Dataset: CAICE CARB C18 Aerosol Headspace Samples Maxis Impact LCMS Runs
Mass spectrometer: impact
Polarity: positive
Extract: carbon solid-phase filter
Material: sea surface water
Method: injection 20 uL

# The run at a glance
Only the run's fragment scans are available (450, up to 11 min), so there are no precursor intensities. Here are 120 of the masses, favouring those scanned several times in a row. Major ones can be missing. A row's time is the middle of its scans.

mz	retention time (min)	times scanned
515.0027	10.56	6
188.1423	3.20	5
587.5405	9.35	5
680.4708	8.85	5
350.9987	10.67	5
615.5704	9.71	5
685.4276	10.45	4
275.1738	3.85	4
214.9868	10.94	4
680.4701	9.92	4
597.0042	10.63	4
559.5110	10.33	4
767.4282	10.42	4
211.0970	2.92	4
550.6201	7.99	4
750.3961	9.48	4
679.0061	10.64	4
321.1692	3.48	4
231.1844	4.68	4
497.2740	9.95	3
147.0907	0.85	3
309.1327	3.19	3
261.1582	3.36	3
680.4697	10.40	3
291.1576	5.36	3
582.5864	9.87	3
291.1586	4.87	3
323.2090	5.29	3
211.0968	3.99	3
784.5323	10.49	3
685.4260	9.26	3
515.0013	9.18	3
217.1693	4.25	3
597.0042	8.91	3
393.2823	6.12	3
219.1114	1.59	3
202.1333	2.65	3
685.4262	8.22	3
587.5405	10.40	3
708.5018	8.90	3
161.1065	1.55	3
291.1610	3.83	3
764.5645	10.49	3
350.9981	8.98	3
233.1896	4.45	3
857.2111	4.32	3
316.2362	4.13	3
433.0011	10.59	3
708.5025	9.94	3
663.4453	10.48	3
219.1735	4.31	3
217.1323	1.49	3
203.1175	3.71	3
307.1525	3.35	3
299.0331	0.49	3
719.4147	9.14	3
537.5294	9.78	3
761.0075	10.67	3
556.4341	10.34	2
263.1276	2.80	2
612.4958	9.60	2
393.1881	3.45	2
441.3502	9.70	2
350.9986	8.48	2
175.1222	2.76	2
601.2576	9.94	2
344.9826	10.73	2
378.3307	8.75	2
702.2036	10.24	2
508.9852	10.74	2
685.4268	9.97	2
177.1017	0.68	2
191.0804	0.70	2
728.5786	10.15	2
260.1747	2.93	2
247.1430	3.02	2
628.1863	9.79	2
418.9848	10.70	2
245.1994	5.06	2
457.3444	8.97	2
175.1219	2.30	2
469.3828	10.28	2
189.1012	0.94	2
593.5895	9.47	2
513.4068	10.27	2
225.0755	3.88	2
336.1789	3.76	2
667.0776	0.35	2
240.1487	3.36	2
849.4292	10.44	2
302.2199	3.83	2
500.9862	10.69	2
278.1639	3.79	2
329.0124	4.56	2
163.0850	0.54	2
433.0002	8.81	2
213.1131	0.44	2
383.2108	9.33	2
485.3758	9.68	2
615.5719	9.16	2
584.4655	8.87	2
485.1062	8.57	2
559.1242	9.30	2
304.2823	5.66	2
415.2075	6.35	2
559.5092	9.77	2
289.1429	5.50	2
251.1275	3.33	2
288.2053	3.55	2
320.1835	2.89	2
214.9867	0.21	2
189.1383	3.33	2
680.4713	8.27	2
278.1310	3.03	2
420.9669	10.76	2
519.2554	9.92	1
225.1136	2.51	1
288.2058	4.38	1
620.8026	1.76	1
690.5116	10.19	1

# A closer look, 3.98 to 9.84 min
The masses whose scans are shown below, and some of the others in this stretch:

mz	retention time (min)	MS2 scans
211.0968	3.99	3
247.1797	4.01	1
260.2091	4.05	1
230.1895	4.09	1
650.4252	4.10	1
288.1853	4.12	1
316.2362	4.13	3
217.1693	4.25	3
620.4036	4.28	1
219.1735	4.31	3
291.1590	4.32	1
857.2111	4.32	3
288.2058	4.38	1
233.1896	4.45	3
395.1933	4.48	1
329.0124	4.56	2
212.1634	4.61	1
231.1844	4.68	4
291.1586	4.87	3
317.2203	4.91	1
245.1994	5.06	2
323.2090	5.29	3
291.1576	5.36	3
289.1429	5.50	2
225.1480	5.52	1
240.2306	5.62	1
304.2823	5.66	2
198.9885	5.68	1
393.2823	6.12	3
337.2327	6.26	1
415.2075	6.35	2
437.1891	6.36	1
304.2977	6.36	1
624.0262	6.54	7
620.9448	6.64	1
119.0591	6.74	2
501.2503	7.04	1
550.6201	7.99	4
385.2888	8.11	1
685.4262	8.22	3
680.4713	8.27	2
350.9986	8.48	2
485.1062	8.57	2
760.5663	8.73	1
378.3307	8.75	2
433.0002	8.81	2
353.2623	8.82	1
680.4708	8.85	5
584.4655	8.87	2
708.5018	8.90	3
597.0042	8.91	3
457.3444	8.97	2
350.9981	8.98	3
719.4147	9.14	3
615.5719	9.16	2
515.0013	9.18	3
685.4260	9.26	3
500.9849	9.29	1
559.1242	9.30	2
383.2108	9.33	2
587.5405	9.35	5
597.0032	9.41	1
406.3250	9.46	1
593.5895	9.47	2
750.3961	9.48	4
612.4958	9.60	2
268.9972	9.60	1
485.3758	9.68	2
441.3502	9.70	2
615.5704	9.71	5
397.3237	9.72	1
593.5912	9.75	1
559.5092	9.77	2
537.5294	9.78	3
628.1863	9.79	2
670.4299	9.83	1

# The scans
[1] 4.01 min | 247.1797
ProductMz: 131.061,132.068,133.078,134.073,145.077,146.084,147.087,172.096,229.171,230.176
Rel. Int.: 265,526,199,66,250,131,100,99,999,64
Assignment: Ion C15H23N2O+, likely [M+H]+ of C15H22N2O; structure open. Estimated probability 0.93.
Peak formulas, by exact mass:
m/z 131.061 C8H7N2+
m/z 133.078 C8H9N2+
m/z 145.077 C9H9N2+
m/z 229.171 C15H21N2+

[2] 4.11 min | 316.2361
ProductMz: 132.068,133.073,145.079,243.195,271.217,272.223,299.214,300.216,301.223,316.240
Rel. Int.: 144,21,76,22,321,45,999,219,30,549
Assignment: Ion C19H30N3O+, likely [M+H]+ of C19H29N3O; structure open. Estimated probability 0.97.
Peak formulas, by exact mass:
m/z 271.217 C18H27N2+
m/z 299.214 C19H27N2O+
m/z 316.240 C19H30N3O+ precursor
Possible structures for C19H29N3O [M+H]+ (probability):
NC(=O)CCCCCCCCCCCc1nc2ccccc2[nH]1 (in silico) (0.21)
other (0.79)

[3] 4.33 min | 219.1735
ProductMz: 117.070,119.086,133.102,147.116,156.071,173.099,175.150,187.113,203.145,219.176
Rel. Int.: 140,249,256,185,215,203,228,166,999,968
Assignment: The ion is C15H23O+. Estimated probability 0.99.
Peak formulas, by exact mass:
m/z 117.070 C9H9+
m/z 119.086 C9H11+
m/z 133.102 C10H13+
m/z 147.116 C11H15+
m/z 203.145 C14H19O+
m/z 219.176 C15H23O+ precursor

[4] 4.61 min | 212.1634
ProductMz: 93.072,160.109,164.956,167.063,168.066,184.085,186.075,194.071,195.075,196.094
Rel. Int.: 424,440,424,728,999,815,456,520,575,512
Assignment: Best ion formula, uncertain: C12H22NO2+. Some main peaks are unassigned, so the spectrum may be mixed.

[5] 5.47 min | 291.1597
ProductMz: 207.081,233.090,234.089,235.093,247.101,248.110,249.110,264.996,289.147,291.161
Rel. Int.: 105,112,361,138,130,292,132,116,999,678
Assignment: Ranked ion formulas (unconfirmed): C17H23O4+ 0.14.

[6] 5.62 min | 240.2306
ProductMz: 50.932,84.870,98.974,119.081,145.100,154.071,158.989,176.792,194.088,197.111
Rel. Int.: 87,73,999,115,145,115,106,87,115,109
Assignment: Best ion formula, uncertain: C15H30NO+. Possibly formed in the source. Some main peaks are unassigned, so the spectrum may be mixed.

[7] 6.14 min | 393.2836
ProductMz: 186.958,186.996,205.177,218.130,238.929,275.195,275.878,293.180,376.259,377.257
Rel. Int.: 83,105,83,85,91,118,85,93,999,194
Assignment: [M+NH4]+ of C21H33N3O3; best candidate, uncertain: CC(C)(C)C(=O)Nc1cc(NC(=O)C(C)(C)C)cc(NC(=O)C(C)(C)C)c1. A better scan would help confirm this. Estimated probability 0.61.
Peak formulas, by exact mass:
m/z 218.130 C12H16N3O+
m/z 376.259 C21H34N3O3+
m/z 377.257 C20H33N4O3+
Possible structures for C21H33N3O3 [M+NH4]+ (probability):
CC(C)(C)C(=O)Nc1cc(NC(=O)C(C)(C)C)cc(NC(=O)C(C)(C)C)c1 (0.61)
N-[3,5-bis(2-methylbutanoylamino)phenyl]-2-methylbutanamide, CCC(C)C(=O)Nc1cc(NC(=O)C(C)CC)cc(NC(=O)C(C)CC)c1 (0.04)
other (0.35)

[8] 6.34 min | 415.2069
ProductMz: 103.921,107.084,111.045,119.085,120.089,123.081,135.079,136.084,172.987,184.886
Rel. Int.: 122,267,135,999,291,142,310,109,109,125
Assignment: Ion C22H32NaO6+, likely [M+Na]+ of C22H32O6; structure open. Estimated probability 0.81.
Peak formulas, by exact mass:
m/z 111.045 C6H7O2+
m/z 119.085 C9H11+
m/z 123.081 C8H11O+
m/z 135.079 C7H12NaO+

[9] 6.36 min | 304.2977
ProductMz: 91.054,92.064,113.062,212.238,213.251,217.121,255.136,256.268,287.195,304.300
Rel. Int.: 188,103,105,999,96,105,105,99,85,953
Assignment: The ion is C21H38N+. Estimated probability 0.93. Likely class: Benzene and substituted derivatives.
Peak formulas, by exact mass:
m/z 91.054 C7H7+
m/z 212.238 C14H30N+
m/z 304.300 C21H38N+ precursor

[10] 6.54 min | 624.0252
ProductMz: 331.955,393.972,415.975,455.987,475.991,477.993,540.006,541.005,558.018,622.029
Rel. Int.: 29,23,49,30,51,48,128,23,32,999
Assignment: Likely inorganic or metal-containing ion. A better scan would help confirm this. Estimated probability 0.57.

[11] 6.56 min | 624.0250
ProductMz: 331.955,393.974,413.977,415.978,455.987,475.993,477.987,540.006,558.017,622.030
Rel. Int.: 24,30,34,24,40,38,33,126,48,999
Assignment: Likely inorganic or metal-containing ion. A better scan would help confirm this. Estimated probability 0.60.

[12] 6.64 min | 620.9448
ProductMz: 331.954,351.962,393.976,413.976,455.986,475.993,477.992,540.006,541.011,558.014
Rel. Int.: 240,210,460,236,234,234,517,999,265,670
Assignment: Likely inorganic or metal-containing ion. Estimated probability 0.80.

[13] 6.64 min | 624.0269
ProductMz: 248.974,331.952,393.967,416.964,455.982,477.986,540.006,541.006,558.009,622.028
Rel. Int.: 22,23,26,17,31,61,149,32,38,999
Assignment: Likely inorganic or metal-containing ion. A better scan would help confirm this. Estimated probability 0.52.

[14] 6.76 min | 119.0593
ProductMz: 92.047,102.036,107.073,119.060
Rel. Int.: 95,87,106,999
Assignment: Best ion formula, uncertain: C7H7N2+. A better scan would help confirm this.

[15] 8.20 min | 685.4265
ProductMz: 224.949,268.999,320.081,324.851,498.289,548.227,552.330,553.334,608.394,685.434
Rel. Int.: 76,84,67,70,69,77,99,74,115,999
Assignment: Best ion formula, uncertain: C42H63NaO4P+. This ion alone may not settle the call.

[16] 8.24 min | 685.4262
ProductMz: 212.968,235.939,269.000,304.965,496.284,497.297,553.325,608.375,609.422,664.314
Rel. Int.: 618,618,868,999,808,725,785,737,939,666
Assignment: Best ion formula, uncertain: C42H63NaO4P+. This ion alone may not settle the call.

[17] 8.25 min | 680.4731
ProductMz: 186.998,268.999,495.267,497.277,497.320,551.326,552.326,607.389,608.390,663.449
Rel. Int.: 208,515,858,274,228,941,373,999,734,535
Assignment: Best ion formula, uncertain: C42H67NO4P+. Estimated probability 0.56.
Peak formulas, by exact mass:
m/z 495.267 C30H40O4P+
m/z 497.277 C30H42O4P+
m/z 497.320 C31H46O3P+
m/z 551.326 C34H48O4P+
m/z 552.326 C33H47NO4P+
m/z 607.389 C38H56O4P+
m/z 608.390 C37H55NO4P+
m/z 663.449 C42H64O4P+

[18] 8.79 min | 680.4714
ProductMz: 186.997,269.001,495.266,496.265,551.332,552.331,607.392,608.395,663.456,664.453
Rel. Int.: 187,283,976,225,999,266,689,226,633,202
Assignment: Best ion formula, uncertain: C42H67NO4P+. Estimated probability 0.63.
Peak formulas, by exact mass:
m/z 495.266 C30H40O4P+
m/z 496.265 C29H39NO4P+
m/z 551.332 C34H48O4P+
m/z 607.392 C38H56O4P+
m/z 663.456 C42H64O4P+
m/z 664.453 C41H63NO4P+

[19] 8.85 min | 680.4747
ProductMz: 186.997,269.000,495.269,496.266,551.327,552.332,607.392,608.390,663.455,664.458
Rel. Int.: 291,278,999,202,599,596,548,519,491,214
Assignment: Best ion formula, uncertain: C42H67NO4P+. Estimated probability 0.86. Likely class: Organic phosphoric acids and derivatives.
Peak formulas, by exact mass:
m/z 495.269 C30H40O4P+
m/z 496.266 C29H39NO4P+
m/z 551.327 C34H48O4P+
m/z 607.392 C38H56O4P+
m/z 608.390 C37H55NO4P+
m/z 663.455 C42H64O4P+

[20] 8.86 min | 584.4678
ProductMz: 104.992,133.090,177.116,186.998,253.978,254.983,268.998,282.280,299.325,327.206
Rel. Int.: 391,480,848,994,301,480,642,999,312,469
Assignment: Best ion formula, uncertain: C30H66NO9+. A better scan would help confirm this. Some main peaks are unassigned, so the spectrum may be mixed.

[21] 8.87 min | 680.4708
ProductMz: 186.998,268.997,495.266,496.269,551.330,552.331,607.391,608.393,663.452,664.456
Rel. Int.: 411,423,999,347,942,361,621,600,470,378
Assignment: Best ion formula, uncertain: C42H67NO4P+. A better scan would help confirm this. Estimated probability 0.84.
Peak formulas, by exact mass:
m/z 495.266 C30H40O4P+
m/z 551.330 C34H48O4P+
m/z 607.391 C38H56O4P+
m/z 608.393 C37H55NO4P+
m/z 663.452 C42H64O4P+
m/z 664.456 C41H63NO4P+

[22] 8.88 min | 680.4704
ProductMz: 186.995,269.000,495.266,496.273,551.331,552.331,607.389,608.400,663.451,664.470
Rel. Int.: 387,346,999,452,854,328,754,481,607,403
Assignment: Likely Tris(2,4-di-tert-butylphenyl)phosphate, CC(C)(C)c1ccc(OP(=O)(Oc2ccc(C(C)(C)C)cc2C(C)(C)C)Oc2ccc(C(C)(C)C)cc2C(C)(C)C)c(C(C)(C)C)c1 (C42H63O4P, [M+NH4]+). Estimated probability 0.75. Likely class: Organic phosphoric acids and derivatives. A better scan would help confirm this.
Peak formulas, by exact mass:
m/z 495.266 C30H40O4P+
m/z 551.331 C34H48O4P+
m/z 607.389 C38H56O4P+
m/z 663.451 C42H64O4P+
Possible structures for C42H63O4P [M+NH4]+ (probability):
Tris(2,4-di-tert-butylphenyl)phosphate, CC(C)(C)c1ccc(OP(=O)(Oc2ccc(C(C)(C)C)cc2C(C)(C)C)Oc2ccc(C(C)(C)C)cc2C(C)(C)C)c(C(C)(C)C)c1 (0.75)
other (0.25)

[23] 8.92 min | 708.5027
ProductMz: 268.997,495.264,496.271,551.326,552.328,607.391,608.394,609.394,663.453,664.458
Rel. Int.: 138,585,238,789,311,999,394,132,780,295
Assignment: Mass differences fit C2H7N to 663.453. Ranked ion formulas (unconfirmed): C40H70NO9+ 0.32.

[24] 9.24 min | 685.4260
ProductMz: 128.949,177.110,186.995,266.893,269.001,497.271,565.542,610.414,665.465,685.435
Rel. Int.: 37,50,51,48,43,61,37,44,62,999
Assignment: Best ion formula, uncertain: C42H63NaO4P+. This ion alone may not settle the call.

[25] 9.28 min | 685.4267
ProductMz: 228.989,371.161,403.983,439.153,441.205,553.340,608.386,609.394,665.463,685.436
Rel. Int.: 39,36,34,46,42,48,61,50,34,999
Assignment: Best ion formula, uncertain: C42H63NaO4P+. This ion alone may not settle the call.

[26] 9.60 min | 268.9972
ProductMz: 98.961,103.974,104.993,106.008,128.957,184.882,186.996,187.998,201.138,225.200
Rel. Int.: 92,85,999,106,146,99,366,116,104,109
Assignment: Likely salt cluster ion: C6H9O6Na4+. Estimated probability 0.97.

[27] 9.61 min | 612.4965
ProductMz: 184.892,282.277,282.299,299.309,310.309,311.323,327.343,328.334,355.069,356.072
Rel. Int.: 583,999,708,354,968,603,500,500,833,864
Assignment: No annotation.

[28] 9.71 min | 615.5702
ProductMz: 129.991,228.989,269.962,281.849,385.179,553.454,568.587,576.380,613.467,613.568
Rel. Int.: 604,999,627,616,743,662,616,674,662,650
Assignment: Best ion formula, uncertain: C38H76N2NaO2+. This ion alone may not settle the call.

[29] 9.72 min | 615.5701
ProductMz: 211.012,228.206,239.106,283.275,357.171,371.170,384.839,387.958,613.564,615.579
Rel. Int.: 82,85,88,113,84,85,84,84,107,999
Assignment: Best ion formula, uncertain: C38H76N2NaO2+. This ion alone may not settle the call.

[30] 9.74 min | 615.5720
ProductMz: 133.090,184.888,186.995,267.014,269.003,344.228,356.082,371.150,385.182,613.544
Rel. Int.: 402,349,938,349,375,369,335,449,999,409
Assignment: Best ion formula, uncertain: C38H76N2NaO2+. This ion alone may not settle the call.

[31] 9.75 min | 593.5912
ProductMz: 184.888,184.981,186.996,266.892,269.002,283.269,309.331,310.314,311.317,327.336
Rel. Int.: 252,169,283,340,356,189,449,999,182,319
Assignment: Best ion formula, uncertain: C38H77N2O2+. Some main peaks are unassigned, so the spectrum may be mixed.

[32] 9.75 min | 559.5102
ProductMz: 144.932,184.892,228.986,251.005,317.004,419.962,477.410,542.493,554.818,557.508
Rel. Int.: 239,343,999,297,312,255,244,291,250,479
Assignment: Best ion formula, uncertain: C34H68N2NaO2+. This ion alone may not settle the call.

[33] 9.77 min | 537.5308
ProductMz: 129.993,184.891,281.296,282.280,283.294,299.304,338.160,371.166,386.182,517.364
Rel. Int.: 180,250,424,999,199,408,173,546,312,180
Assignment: Best ion formula, uncertain: C34H69N2O2+. Some main peaks are unassigned, so the spectrum may be mixed.

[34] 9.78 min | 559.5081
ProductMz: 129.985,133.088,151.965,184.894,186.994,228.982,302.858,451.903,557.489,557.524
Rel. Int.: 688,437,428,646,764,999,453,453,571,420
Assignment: Best ion formula, uncertain: C34H68N2NaO2+. This ion alone may not settle the call.

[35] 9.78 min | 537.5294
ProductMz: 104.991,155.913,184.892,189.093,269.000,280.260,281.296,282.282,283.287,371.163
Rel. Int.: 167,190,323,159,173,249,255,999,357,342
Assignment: Best ion formula, uncertain: C34H69N2O2+. A better scan would help confirm this. Some main peaks are unassigned, so the spectrum may be mixed.

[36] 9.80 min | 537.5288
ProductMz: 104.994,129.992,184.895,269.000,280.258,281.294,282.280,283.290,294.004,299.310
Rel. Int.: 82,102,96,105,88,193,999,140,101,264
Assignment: [M+H]+ of C34H68N2O2; a weak lead is N-[2-(hexadecanoylamino)ethyl]hexadecanamide, CCCCCCCCCCCCCCCC(=O)NCCNC(=O)CCCCCCCCCCCCCCC or something close to it. A better scan would help confirm this. Estimated probability 0.69.
Peak formulas, by exact mass:
m/z 281.294 C18H37N2+
m/z 282.280 C18H36NO+

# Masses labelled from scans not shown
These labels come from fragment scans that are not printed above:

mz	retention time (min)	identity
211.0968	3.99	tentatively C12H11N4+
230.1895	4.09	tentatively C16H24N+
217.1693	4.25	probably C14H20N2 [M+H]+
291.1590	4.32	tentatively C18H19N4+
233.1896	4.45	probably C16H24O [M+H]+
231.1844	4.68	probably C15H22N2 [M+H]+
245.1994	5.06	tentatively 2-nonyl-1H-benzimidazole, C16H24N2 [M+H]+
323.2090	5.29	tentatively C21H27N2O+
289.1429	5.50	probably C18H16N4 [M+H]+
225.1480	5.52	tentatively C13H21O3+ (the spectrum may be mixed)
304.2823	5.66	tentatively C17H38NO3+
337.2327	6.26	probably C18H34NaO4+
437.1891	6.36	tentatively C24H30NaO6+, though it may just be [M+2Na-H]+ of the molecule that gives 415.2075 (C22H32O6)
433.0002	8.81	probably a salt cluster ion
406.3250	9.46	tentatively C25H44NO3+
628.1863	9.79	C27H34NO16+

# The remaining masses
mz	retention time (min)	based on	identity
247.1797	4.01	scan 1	probably C15H22N2O [M+H]+
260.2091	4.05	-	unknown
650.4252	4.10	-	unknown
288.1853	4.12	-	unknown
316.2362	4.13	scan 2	probably C19H29N3O [M+H]+
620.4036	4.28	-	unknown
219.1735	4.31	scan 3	C15H23O+
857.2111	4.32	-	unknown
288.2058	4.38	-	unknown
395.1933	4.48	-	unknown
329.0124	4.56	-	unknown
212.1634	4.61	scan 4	tentatively C12H22NO2+ (the spectrum may be mixed)
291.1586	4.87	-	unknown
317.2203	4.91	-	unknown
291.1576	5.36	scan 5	unknown
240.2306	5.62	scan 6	tentatively C15H30NO+ (the spectrum may be mixed)
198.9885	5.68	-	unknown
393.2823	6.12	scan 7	tentatively CC(C)(C)C(=O)Nc1cc(NC(=O)C(C)(C)C)cc(NC(=O)C(C)(C)C)c1, C21H33N3O3 [M+NH4]+, usually a lab contaminant
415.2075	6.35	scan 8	probably C22H32O6 [M+Na]+
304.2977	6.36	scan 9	C21H38N+
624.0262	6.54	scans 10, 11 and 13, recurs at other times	probably an inorganic or metal-containing ion (perhaps background, or a peak's tail)
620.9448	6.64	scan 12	probably an inorganic or metal-containing ion
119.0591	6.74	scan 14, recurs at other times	tentatively C7H7N2+ (perhaps background, or a peak's tail)
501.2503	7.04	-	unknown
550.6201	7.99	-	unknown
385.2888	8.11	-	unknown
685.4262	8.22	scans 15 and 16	tentatively C42H63NaO4P+
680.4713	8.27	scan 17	tentatively C42H67NO4P+
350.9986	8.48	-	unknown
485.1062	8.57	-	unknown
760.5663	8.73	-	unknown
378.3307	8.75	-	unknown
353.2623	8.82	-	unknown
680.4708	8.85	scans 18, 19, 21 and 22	likely Tris(2,4-di-tert-butylphenyl)phosphate, C42H63O4P [M+NH4]+, usually a lab contaminant
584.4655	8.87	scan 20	tentatively C30H66NO9+ (the spectrum may be mixed)
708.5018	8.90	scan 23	unknown
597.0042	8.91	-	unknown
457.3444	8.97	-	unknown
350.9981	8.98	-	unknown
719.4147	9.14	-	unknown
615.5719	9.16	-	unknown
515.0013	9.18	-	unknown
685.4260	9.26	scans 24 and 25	tentatively C42H63NaO4P+
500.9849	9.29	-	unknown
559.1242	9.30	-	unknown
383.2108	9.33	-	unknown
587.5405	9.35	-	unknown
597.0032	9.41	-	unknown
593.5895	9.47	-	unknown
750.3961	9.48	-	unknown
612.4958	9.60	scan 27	unknown
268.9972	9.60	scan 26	probably a salt cluster ion
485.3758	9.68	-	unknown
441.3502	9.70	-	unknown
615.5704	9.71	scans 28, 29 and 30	tentatively C38H76N2NaO2+
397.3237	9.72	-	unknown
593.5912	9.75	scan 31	tentatively C38H77N2O2+ (the spectrum may be mixed)
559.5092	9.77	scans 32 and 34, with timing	probably [M+Na]+ of the molecule that gives 537.5294 (tentatively N-[2-(hexadecanoylamino)ethyl]hexadecanamide or an isomer), usually a lab contaminant
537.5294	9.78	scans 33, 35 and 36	tentatively N-[2-(hexadecanoylamino)ethyl]hexadecanamide or an isomer, C34H68N2O2 [M+H]+, usually a lab contaminant
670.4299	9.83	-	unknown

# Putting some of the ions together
- At 9.78 min, 2 masses probably come from one molecule, tentatively N-[2-(hexadecanoylamino)ethyl]hexadecanamide or an isomer (C34H68N2O2), usually a lab contaminant: 537.5294 [M+H]+ and 559.5092 [M+Na]+.